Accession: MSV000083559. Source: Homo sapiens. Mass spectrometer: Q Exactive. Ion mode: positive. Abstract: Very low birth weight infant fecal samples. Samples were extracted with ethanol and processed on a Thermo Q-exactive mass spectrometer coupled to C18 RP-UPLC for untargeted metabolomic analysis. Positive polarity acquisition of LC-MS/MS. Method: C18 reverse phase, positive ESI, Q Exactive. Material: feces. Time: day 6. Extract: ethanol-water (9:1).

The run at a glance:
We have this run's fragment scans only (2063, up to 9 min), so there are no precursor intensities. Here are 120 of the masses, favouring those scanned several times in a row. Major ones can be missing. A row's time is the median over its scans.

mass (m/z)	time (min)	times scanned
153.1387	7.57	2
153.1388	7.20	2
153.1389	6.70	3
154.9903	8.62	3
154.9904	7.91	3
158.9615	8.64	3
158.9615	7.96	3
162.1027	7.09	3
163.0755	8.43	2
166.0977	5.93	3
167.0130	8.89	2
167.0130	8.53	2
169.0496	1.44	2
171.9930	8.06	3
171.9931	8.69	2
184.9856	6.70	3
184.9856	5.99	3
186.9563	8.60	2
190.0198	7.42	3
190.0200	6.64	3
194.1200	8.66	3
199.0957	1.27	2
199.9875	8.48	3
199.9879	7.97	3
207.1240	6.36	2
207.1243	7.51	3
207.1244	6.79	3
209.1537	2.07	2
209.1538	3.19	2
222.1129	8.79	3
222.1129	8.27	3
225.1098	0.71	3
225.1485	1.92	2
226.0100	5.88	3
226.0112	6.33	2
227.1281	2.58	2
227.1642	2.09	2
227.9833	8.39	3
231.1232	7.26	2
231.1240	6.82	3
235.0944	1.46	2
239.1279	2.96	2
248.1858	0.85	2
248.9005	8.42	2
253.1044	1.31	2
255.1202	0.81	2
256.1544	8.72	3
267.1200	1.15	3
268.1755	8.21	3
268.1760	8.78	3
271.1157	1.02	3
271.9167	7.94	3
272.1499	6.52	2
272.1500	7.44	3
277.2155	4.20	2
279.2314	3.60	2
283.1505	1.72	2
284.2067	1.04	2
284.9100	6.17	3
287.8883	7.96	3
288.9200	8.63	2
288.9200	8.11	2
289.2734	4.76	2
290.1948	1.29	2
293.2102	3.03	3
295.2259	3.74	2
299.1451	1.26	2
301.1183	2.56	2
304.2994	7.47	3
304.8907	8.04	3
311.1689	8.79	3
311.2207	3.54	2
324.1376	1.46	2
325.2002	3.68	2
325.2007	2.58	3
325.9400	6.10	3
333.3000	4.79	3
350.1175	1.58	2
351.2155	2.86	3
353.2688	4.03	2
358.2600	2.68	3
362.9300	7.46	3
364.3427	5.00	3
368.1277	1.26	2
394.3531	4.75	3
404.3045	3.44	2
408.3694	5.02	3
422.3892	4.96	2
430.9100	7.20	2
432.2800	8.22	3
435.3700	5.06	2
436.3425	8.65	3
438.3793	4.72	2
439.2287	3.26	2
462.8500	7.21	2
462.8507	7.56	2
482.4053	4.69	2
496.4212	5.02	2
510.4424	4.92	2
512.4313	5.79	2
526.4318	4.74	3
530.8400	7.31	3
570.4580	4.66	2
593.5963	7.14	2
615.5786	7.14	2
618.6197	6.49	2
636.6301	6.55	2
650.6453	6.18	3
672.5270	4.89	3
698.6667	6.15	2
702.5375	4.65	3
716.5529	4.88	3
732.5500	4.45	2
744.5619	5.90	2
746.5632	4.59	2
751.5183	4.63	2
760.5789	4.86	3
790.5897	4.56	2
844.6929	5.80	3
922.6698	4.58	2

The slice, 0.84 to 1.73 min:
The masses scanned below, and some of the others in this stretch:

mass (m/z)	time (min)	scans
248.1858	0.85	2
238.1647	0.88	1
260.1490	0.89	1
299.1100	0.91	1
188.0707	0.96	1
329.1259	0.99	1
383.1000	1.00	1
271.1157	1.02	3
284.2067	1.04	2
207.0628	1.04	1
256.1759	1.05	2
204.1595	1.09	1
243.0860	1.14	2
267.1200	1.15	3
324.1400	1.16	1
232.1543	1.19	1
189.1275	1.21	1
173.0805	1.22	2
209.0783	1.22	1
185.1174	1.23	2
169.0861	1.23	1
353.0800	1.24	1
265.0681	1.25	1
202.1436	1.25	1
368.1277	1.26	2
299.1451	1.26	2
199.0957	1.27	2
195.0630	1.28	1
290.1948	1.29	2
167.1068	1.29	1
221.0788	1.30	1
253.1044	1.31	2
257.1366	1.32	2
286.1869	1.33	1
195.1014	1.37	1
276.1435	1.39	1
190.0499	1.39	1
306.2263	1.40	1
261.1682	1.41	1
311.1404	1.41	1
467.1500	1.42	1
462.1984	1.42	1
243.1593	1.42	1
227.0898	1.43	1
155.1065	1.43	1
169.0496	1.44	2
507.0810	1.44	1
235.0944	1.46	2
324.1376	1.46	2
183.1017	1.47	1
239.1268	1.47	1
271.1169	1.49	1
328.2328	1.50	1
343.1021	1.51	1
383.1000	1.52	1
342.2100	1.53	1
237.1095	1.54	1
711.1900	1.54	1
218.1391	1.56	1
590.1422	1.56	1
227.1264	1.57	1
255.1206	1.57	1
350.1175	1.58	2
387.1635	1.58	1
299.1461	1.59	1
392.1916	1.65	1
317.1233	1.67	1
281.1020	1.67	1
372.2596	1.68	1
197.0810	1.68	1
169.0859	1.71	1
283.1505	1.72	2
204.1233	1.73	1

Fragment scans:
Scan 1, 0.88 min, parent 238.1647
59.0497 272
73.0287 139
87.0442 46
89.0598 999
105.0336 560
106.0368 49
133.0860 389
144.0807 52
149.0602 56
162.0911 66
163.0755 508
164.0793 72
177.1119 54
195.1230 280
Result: Ion formula C10H24NO5+; adduct and structure open.
Structure candidates, most likely first:
15-Crown-5, C1COCCOCCOCCOCCO1 as [M+NH4]+ 0.24
2-[2-[2-[2-(2-aminoethoxy)ethoxy]ethoxy]ethoxy]ethanol, NCCOCCOCCOCCOCCO as [M+H]+ 0.15
2-[2-[2-(2-ethenoxyethoxy)ethoxy]ethoxy]ethanol, C=COCCOCCOCCOCCO as [M+NH4]+ 0.13
2-methyl-1,3,6,9,12-pentaoxacyclotetradecane, CC1OCCOCCOCCOCCO1 as [M+NH4]+ 0.06
none of these 0.42
Peaks:
195.1230 C8H19O5+
177.1119 C8H17O4+
133.0860 C6H13O3+
105.0336 C7H5O+
89.0598 C4H9O2+
87.0442 C4H7O2+
73.0287 C3H5O2+
59.0497 C3H7O+

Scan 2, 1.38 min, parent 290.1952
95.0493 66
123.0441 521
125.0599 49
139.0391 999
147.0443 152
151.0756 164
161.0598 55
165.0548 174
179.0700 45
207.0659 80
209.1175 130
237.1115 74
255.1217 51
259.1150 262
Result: Ion formula probably C14H28NO5+. A better scan would help confirm this.
Peaks:
209.1175 C12H17O3+
151.0756 C9H11O2+
147.0443 C9H7O2+
139.0391 C7H7O3+
125.0599 C7H9O2+
123.0441 C7H7O2+
95.0493 C6H7O+

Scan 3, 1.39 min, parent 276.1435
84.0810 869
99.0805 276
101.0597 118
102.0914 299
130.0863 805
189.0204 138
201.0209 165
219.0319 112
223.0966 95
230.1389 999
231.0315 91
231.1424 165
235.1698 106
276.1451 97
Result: Likely formula C12H21NO6 ([M+H]+, ion C12H22NO6+).
Peaks:
276.1451 C12H22NO6+ (precursor)
230.1389 C11H20NO4+
223.0966 C12H15O4+
130.0863 C6H12NO2+
102.0914 C5H12NO+
101.0597 C5H9O2+
99.0805 C6H11O+
84.0810 C5H10N+

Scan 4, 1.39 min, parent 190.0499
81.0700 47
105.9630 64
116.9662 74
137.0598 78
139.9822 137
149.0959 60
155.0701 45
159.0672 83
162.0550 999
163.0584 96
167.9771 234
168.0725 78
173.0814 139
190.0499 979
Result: [M+H]+ of C10H7NO3, probably Kynurenic acid, O=C(O)c1cc(=O)c2ccccc2[nH]1. Class: Quinolines and derivatives.
Structure candidates for C10H7NO3 [M+H]+, most likely first:
Kynurenic acid, O=C(O)c1cc(=O)c2ccccc2[nH]1 0.78
none of these 0.22
Peaks:
190.0499 C10H8NO3+ (precursor)
162.0550 C9H8NO2+

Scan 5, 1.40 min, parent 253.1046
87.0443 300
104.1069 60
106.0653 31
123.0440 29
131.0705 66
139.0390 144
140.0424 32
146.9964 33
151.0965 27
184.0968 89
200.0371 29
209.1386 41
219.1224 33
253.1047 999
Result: Likely formula C11H18O5 ([M+Na]+, ion C11H18NaO5+). A better scan would help confirm this.
Peaks:
253.1047 C11H18NaO5+ (precursor)
151.0965 C6H15O4+
139.0390 C7H7O3+
131.0705 C6H11O3+
123.0440 C7H7O2+
87.0443 C4H7O2+

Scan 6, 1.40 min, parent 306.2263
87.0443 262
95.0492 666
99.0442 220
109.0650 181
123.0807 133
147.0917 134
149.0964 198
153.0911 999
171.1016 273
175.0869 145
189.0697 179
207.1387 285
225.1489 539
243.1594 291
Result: Ion formula probably C15H32NO5+.
Peaks:
243.1594 C13H23O4+
225.1489 C13H21O3+
207.1387 C13H19O2+
153.0911 C9H13O2+
149.0964 C10H13O+
123.0807 C8H11O+
109.0650 C7H9O+
99.0442 C5H7O2+
95.0492 C6H7O+
87.0443 C4H7O2+

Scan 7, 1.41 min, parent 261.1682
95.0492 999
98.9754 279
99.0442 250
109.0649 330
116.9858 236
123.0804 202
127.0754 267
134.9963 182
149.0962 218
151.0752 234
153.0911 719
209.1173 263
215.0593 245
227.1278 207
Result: Ion formula probably C13H25O5+.
Peaks:
227.1278 C12H19O4+
209.1173 C12H17O3+
149.0962 C10H13O+
127.0754 C7H11O2+
123.0804 C8H11O+
109.0649 C7H9O+
99.0442 C5H7O2+
95.0492 C6H7O+

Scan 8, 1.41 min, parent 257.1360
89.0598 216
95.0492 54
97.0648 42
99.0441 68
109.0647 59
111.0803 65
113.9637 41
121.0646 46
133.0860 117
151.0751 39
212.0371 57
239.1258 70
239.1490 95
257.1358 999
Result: Ion formula probably C11H22NaO5+. A better scan would help confirm this.
Peaks:
257.1358 C11H22NaO5+ (precursor)
239.1258 C11H20NaO4+
151.0751 C9H11O2+
133.0860 C6H13O3+
121.0646 C8H9O+
111.0803 C7H11O+
109.0647 C7H9O+
99.0441 C5H7O2+
97.0648 C6H9O+
95.0492 C6H7O+
89.0598 C4H9O2+

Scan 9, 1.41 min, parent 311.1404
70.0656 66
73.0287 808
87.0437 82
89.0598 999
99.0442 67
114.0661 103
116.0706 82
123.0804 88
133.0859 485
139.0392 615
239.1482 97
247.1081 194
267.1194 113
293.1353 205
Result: By mass alone: 116.0706 C5H10NO2+, 89.0598 C4H9O2+, 87.0437 C4H7O2+, 73.0287 C3H5O2+, 70.0656 C4H8N+. Often a marker: 89.0598 (polyethylene glycol unit); isomers are possible.

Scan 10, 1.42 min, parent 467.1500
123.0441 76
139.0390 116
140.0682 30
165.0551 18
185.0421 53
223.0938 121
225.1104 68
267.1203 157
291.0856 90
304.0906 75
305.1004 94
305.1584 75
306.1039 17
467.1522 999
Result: Ion formula probably C20H28NaO11+. A better scan would help confirm this.
Peaks:
467.1522 C20H28NaO11+ (precursor)
305.1004 C14H18NaO6+
304.0906 C14H17NaO6+•
267.1203 C12H20NaO5+
225.1104 C10H18NaO4+
223.0938 C10H16NaO4+
185.0421 C6H10NaO5+
165.0551 C9H9O3+
139.0390 C7H7O3+
123.0441 C7H7O2+

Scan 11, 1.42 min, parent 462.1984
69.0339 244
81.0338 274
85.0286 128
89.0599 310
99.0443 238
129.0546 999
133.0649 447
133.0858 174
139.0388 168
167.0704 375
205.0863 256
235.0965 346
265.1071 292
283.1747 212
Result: Likely formula C20H28O11 ([M+NH4]+, ion C20H32NO11+).
Peaks:
283.1747 C12H27O7+
265.1071 C14H17O5+
235.0965 C13H15O4+
205.0863 C12H13O3+
167.0704 C9H11O3+
139.0388 C7H7O3+
133.0858 C6H13O3+
133.0649 C9H9O+
129.0546 C6H9O3+
99.0443 C5H7O2+
89.0599 C4H9O2+
85.0286 C4H5O2+
81.0338 C5H5O+
69.0339 C4H5O+

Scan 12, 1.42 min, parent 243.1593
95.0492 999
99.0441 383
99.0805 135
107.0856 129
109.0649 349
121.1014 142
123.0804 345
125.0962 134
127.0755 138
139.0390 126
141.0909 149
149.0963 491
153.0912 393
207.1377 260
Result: Likely formula C13H22O4 ([M+H]+, ion C13H23O4+).
Peaks:
207.1377 C13H19O2+
153.0912 C9H13O2+
149.0963 C10H13O+
141.0909 C8H13O2+
127.0755 C7H11O2+
125.0962 C8H13O+
123.0804 C8H11O+
121.1014 C9H13+
109.0649 C7H9O+
107.0856 C8H11+
99.0805 C6H11O+
99.0441 C5H7O2+
95.0492 C6H7O+

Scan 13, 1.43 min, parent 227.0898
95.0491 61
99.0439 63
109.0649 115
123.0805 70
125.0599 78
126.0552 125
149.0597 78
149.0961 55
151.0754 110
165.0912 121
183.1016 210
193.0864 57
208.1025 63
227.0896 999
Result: Not annotated.

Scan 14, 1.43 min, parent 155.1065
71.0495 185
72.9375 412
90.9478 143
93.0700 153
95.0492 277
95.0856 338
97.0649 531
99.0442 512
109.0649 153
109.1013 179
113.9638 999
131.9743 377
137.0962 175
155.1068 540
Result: Likely formula C9H14O2 ([M+H]+, ion C9H15O2+).
Peaks:
155.1068 C9H15O2+ (precursor)
137.0962 C9H13O+
109.1013 C8H13+
109.0649 C7H9O+
99.0442 C5H7O2+
97.0649 C6H9O+
95.0856 C7H11+
95.0492 C6H7O+
93.0700 C7H9+
71.0495 C4H7O+

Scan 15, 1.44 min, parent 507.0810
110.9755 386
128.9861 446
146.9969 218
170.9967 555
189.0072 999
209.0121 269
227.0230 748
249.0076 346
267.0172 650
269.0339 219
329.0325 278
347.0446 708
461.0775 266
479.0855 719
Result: Likely metal adduct ion.

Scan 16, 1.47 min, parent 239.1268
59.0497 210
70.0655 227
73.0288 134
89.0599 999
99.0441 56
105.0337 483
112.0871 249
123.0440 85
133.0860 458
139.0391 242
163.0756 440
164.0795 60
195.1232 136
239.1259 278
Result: By mass alone: 89.0599 C4H9O2+, 73.0288 C3H5O2+, 70.0655 C4H8N+, 59.0497 C3H7O+. Often a marker: 89.0599 (polyethylene glycol unit), 70.0655 (proline immonium); isomers are possible.

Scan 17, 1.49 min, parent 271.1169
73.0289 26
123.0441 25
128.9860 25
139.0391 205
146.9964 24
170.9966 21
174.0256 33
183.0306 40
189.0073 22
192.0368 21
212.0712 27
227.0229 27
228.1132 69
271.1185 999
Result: Ion formula probably C13H19O6+. A better scan would help confirm this.

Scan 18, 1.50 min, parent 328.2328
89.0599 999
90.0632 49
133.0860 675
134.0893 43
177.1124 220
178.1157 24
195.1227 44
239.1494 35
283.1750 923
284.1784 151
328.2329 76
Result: [M+NH4]+ of C14H30O7; best candidate, uncertain: CCOCCOCCOCCOCCOCCOCCO. Class: Organooxygen compounds.
Structure candidates for C14H30O7 [M+NH4]+, most likely first:
CCOCCOCCOCCOCCOCCOCCO 0.63
none of these 0.37
Peaks:
328.2329 C14H34NO7+ (precursor)
283.1750 C12H27O7+
195.1227 C8H19O5+
177.1124 C8H17O4+
133.0860 C6H13O3+
89.0599 C4H9O2+

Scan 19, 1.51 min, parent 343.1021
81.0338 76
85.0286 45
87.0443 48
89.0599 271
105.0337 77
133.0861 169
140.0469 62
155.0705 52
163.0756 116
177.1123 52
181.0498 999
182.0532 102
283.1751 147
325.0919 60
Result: Tentatively COc1cc(C(=O)OCC2OC(O)C(O)C(O)C2O)cc(OC)c1O or a related isomer (C15H20O10, [M+H-H2O]+).
Structure candidates for C15H20O10 [M+H-H2O]+, most likely first:
COc1cc(C(=O)OCC2OC(O)C(O)C(O)C2O)cc(OC)c1O 0.38
Benzoic acid + 1O, 2MeO, O-Hex, COc1cc(C(=O)OC2OC(CO)C(O)C(O)C2O)cc(OC)c1O 0.09
none of these 0.53
Peaks:
325.0919 C15H17O8+
181.0498 C9H9O4+
163.0756 C10H11O2+
155.0705 C8H11O3+
133.0861 C6H13O3+
105.0337 C7H5O+
89.0599 C4H9O2+
87.0443 C4H7O2+
85.0286 C4H5O2+
81.0338 C5H5O+

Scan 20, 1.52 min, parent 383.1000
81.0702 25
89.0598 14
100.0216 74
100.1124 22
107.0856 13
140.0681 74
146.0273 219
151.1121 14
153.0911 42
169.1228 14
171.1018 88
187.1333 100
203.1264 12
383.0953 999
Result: By mass alone: 169.1228 C10H17O2+, 107.0856 C8H11+, 100.1124 C6H14N+, 89.0598 C4H9O2+, 81.0702 C6H9+.

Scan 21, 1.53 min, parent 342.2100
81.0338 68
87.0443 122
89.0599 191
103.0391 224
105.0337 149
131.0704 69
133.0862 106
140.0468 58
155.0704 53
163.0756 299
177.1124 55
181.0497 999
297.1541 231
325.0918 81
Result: Likely formula C14H28O8 ([M+NH4]+, ion C14H32NO8+).
Structure candidates for C14H28O8 [M+NH4]+, most likely first:
CCOC(=O)COCCOCCOCCOCCOCCO 0.12
none of these 0.88
Peaks:
297.1541 C12H25O8+
181.0497 C9H9O4+
177.1124 C8H17O4+
163.0756 C10H11O2+
155.0704 C8H11O3+
133.0862 C6H13O3+
131.0704 C6H11O3+
105.0337 C7H5O+
103.0391 C4H7O3+
89.0599 C4H9O2+
87.0443 C4H7O2+
81.0338 C5H5O+

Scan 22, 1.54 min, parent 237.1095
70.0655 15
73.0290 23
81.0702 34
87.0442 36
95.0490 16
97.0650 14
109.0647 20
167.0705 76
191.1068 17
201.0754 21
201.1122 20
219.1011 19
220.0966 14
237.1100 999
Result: By mass alone: 87.0442 C4H7O2+, 81.0702 C6H9+, 73.0290 C3H5O2+, 70.0655 C4H8N+. Often a marker: 70.0655 (proline immonium); isomers are possible.

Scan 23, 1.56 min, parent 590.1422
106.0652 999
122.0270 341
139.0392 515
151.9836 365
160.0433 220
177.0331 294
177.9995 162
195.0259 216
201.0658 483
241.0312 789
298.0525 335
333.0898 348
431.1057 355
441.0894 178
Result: Likely formula C22H31N5O8S3 ([M+H]+, ion C22H32N5O8S3+).
Structure candidates for C22H31N5O8S3 [M+H]+, most likely first:
CC1(C)SC(C(NC(=O)C(N)c2ccccc2)C(=O)NC(CSSCC(N)C(=O)O)C(=O)O)NC1C(=O)O (in silico) 0.21
none of these 0.79
Peaks:
160.0433 C6H10NO2S+
139.0392 C7H7O3+
122.0270 C3H8NO2S+
106.0652 C7H8N+

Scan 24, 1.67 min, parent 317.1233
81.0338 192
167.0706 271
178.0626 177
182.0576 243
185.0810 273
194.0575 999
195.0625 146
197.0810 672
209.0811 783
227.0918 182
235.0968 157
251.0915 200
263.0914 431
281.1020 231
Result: Likely formula C14H20O8 ([M+H]+, ion C14H21O8+).
Peaks:
281.1020 C14H17O6+
263.0914 C14H15O5+
251.0915 C13H15O5+
235.0968 C13H15O4+
227.0918 C11H15O5+
209.0811 C11H13O4+
197.0810 C10H13O4+
194.0575 C10H10O4+•
185.0810 C9H13O4+
182.0576 C9H10O4+•
178.0626 C10H10O3+•
167.0706 C9H11O3+
81.0338 C5H5O+

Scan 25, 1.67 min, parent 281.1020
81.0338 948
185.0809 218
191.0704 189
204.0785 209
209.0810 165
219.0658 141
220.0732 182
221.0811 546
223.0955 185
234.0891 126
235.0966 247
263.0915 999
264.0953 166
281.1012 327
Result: Appears at about the same time as scan 24, and the two masses fit one molecule, C14H20O8, as [M+H]+ there and [M+H-2H2O]+ here. That would make the ion C14H17O6+.
Peaks:
281.1012 C14H17O6+ (precursor)
263.0915 C14H15O5+
235.0966 C13H15O4+
234.0891 C13H14O4+•
223.0955 C12H15O4+
221.0811 C12H13O4+
220.0732 C12H12O4+•
219.0658 C12H11O4+
209.0810 C11H13O4+
204.0785 C12H12O3+•
191.0704 C11H11O3+
185.0809 C9H13O4+
81.0338 C5H5O+

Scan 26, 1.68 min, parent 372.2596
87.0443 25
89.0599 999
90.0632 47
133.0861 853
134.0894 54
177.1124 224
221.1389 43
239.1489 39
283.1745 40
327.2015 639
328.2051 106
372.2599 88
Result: Likely formula C16H34O8 ([M+NH4]+, ion C16H38NO8+). Class: Organooxygen compounds.
Structure candidates for C16H34O8 [M+NH4]+, most likely first:
CCOCCOCCOCCOCCOCCOCCOCCO 0.20
none of these 0.80
Peaks:
372.2599 C16H38NO8+ (precursor)
327.2015 C14H31O8+
177.1124 C8H17O4+
133.0861 C6H13O3+
89.0599 C4H9O2+

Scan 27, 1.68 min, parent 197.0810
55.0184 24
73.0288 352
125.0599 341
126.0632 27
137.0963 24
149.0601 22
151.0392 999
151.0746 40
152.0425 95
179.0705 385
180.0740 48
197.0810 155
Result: Ion formula C10H13O4+; adduct and structure open.
Peaks:
197.0810 C10H13O4+ (precursor)
179.0705 C10H11O3+
151.0746 C9H11O2+
151.0392 C8H7O3+
125.0599 C7H9O2+
73.0288 C3H5O2+

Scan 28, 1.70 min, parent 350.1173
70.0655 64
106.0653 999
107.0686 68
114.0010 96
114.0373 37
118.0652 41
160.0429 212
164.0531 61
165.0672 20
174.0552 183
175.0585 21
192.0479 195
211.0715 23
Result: Level 2: Ampicillin | C16H19N3O4S | [M+H]+ | CC1(C)SC2C(NC(=O)C(N)c3ccccc3)C(=O)N2C1C(=O)O.
Peaks:
211.0715 C9H11N2O4+
192.0479 C10H10NOS+
174.0552 C10H8NO2+
164.0531 C9H10NS+
160.0429 C6H10NO2S+
118.0652 C8H8N+
114.0373 C5H8NS+
114.0010 C4H4NOS+
106.0653 C7H8N+ from *C(N)c1ccccc1
70.0655 C4H8N+

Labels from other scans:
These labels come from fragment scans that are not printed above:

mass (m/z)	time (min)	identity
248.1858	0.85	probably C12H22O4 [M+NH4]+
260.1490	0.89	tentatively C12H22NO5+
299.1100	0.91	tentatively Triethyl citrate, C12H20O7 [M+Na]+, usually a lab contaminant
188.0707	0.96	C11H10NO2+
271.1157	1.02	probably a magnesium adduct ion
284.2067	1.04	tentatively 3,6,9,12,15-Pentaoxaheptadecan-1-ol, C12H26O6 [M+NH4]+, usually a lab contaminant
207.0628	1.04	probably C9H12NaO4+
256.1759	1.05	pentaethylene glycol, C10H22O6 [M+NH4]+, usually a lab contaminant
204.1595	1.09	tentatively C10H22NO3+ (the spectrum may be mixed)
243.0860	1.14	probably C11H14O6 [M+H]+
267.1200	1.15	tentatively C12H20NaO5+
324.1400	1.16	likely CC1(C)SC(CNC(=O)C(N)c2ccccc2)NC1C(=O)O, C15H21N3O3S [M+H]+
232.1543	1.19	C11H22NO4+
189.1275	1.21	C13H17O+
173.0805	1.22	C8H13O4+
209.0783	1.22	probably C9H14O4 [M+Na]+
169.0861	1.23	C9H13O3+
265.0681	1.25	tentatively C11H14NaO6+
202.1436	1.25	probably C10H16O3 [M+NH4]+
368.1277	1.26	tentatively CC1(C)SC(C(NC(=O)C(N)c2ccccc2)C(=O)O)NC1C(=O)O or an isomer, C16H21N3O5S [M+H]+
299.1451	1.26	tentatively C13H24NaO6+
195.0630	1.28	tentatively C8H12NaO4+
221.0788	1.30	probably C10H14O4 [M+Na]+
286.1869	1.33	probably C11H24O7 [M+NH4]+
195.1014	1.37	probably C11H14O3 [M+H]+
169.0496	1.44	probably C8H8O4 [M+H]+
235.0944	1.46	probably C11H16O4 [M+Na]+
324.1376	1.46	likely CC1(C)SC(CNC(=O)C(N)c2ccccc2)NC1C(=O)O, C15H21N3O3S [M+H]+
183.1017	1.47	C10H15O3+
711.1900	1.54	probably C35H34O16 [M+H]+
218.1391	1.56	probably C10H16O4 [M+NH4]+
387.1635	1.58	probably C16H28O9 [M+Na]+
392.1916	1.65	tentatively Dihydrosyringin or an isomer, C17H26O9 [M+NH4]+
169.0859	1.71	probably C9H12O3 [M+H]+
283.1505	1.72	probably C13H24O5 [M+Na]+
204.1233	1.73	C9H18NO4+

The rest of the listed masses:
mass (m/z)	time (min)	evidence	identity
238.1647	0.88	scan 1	C10H24NO5+
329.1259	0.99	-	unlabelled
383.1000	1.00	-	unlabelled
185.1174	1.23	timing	probably [M+H]+ of the molecule that gives 202.1436 (C10H16O3)
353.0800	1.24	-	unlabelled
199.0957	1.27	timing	probably [M+H]+ of the molecule that gives 221.0788 (C10H14O4)
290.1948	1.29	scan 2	tentatively C14H28NO5+
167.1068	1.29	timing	probably [M+H-H2O]+ of the molecule that gives 202.1436 (C10H16O3)
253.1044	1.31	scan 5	probably C11H18O5 [M+Na]+
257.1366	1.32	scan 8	tentatively C11H22NaO5+
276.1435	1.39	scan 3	probably C12H21NO6 [M+H]+
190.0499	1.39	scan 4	likely Kynurenic acid, C10H7NO3 [M+H]+
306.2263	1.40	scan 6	tentatively C15H32NO5+
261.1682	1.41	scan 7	tentatively C13H25O5+
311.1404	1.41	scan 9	unlabelled
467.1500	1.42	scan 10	tentatively C20H28NaO11+
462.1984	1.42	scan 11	probably C20H28O11 [M+NH4]+
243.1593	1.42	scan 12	probably C13H22O4 [M+H]+
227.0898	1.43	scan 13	unlabelled
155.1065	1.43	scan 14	probably C9H14O2 [M+H]+
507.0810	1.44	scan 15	probably a metal adduct ion
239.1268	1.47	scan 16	unlabelled
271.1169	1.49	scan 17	tentatively C13H19O6+
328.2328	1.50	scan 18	tentatively CCOCCOCCOCCOCCOCCOCCO, C14H30O7 [M+NH4]+, usually a lab contaminant
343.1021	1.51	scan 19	tentatively COc1cc(C(=O)OCC2OC(O)C(O)C(O)C2O)cc(OC)c1O or an isomer, C15H20O10 [M+H-H2O]+
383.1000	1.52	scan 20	unlabelled
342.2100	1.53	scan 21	probably C14H28O8 [M+NH4]+
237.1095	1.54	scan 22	unlabelled
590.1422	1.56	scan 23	probably C22H31N5O8S3 [M+H]+
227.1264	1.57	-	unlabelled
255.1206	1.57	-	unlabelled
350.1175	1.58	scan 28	putatively Ampicillin, C16H19N3O4S [M+H]+
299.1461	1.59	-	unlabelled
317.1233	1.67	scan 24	probably C14H20O8 [M+H]+
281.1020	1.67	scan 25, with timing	probably [M+H-2H2O]+ of the molecule that gives 317.1233 (C14H20O8)
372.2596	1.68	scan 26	probably C16H34O8 [M+NH4]+, in a PEG-type series, so probably a contaminant
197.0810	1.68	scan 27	C10H13O4+

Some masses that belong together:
- At 1.25 min, 3 masses probably come from one molecule, C10H16O3: 202.1436 [M+NH4]+, 185.1174 [M+H]+ and 167.1068 [M+H-H2O]+.
- At 1.30 min, 2 masses probably come from one molecule, C10H14O4: 221.0788 [M+Na]+ and 199.0957 [M+H]+.
- At 1.67 min, 2 masses probably come from one molecule, C14H20O8: 317.1233 [M+H]+ and 281.1020 [M+H-2H2O]+.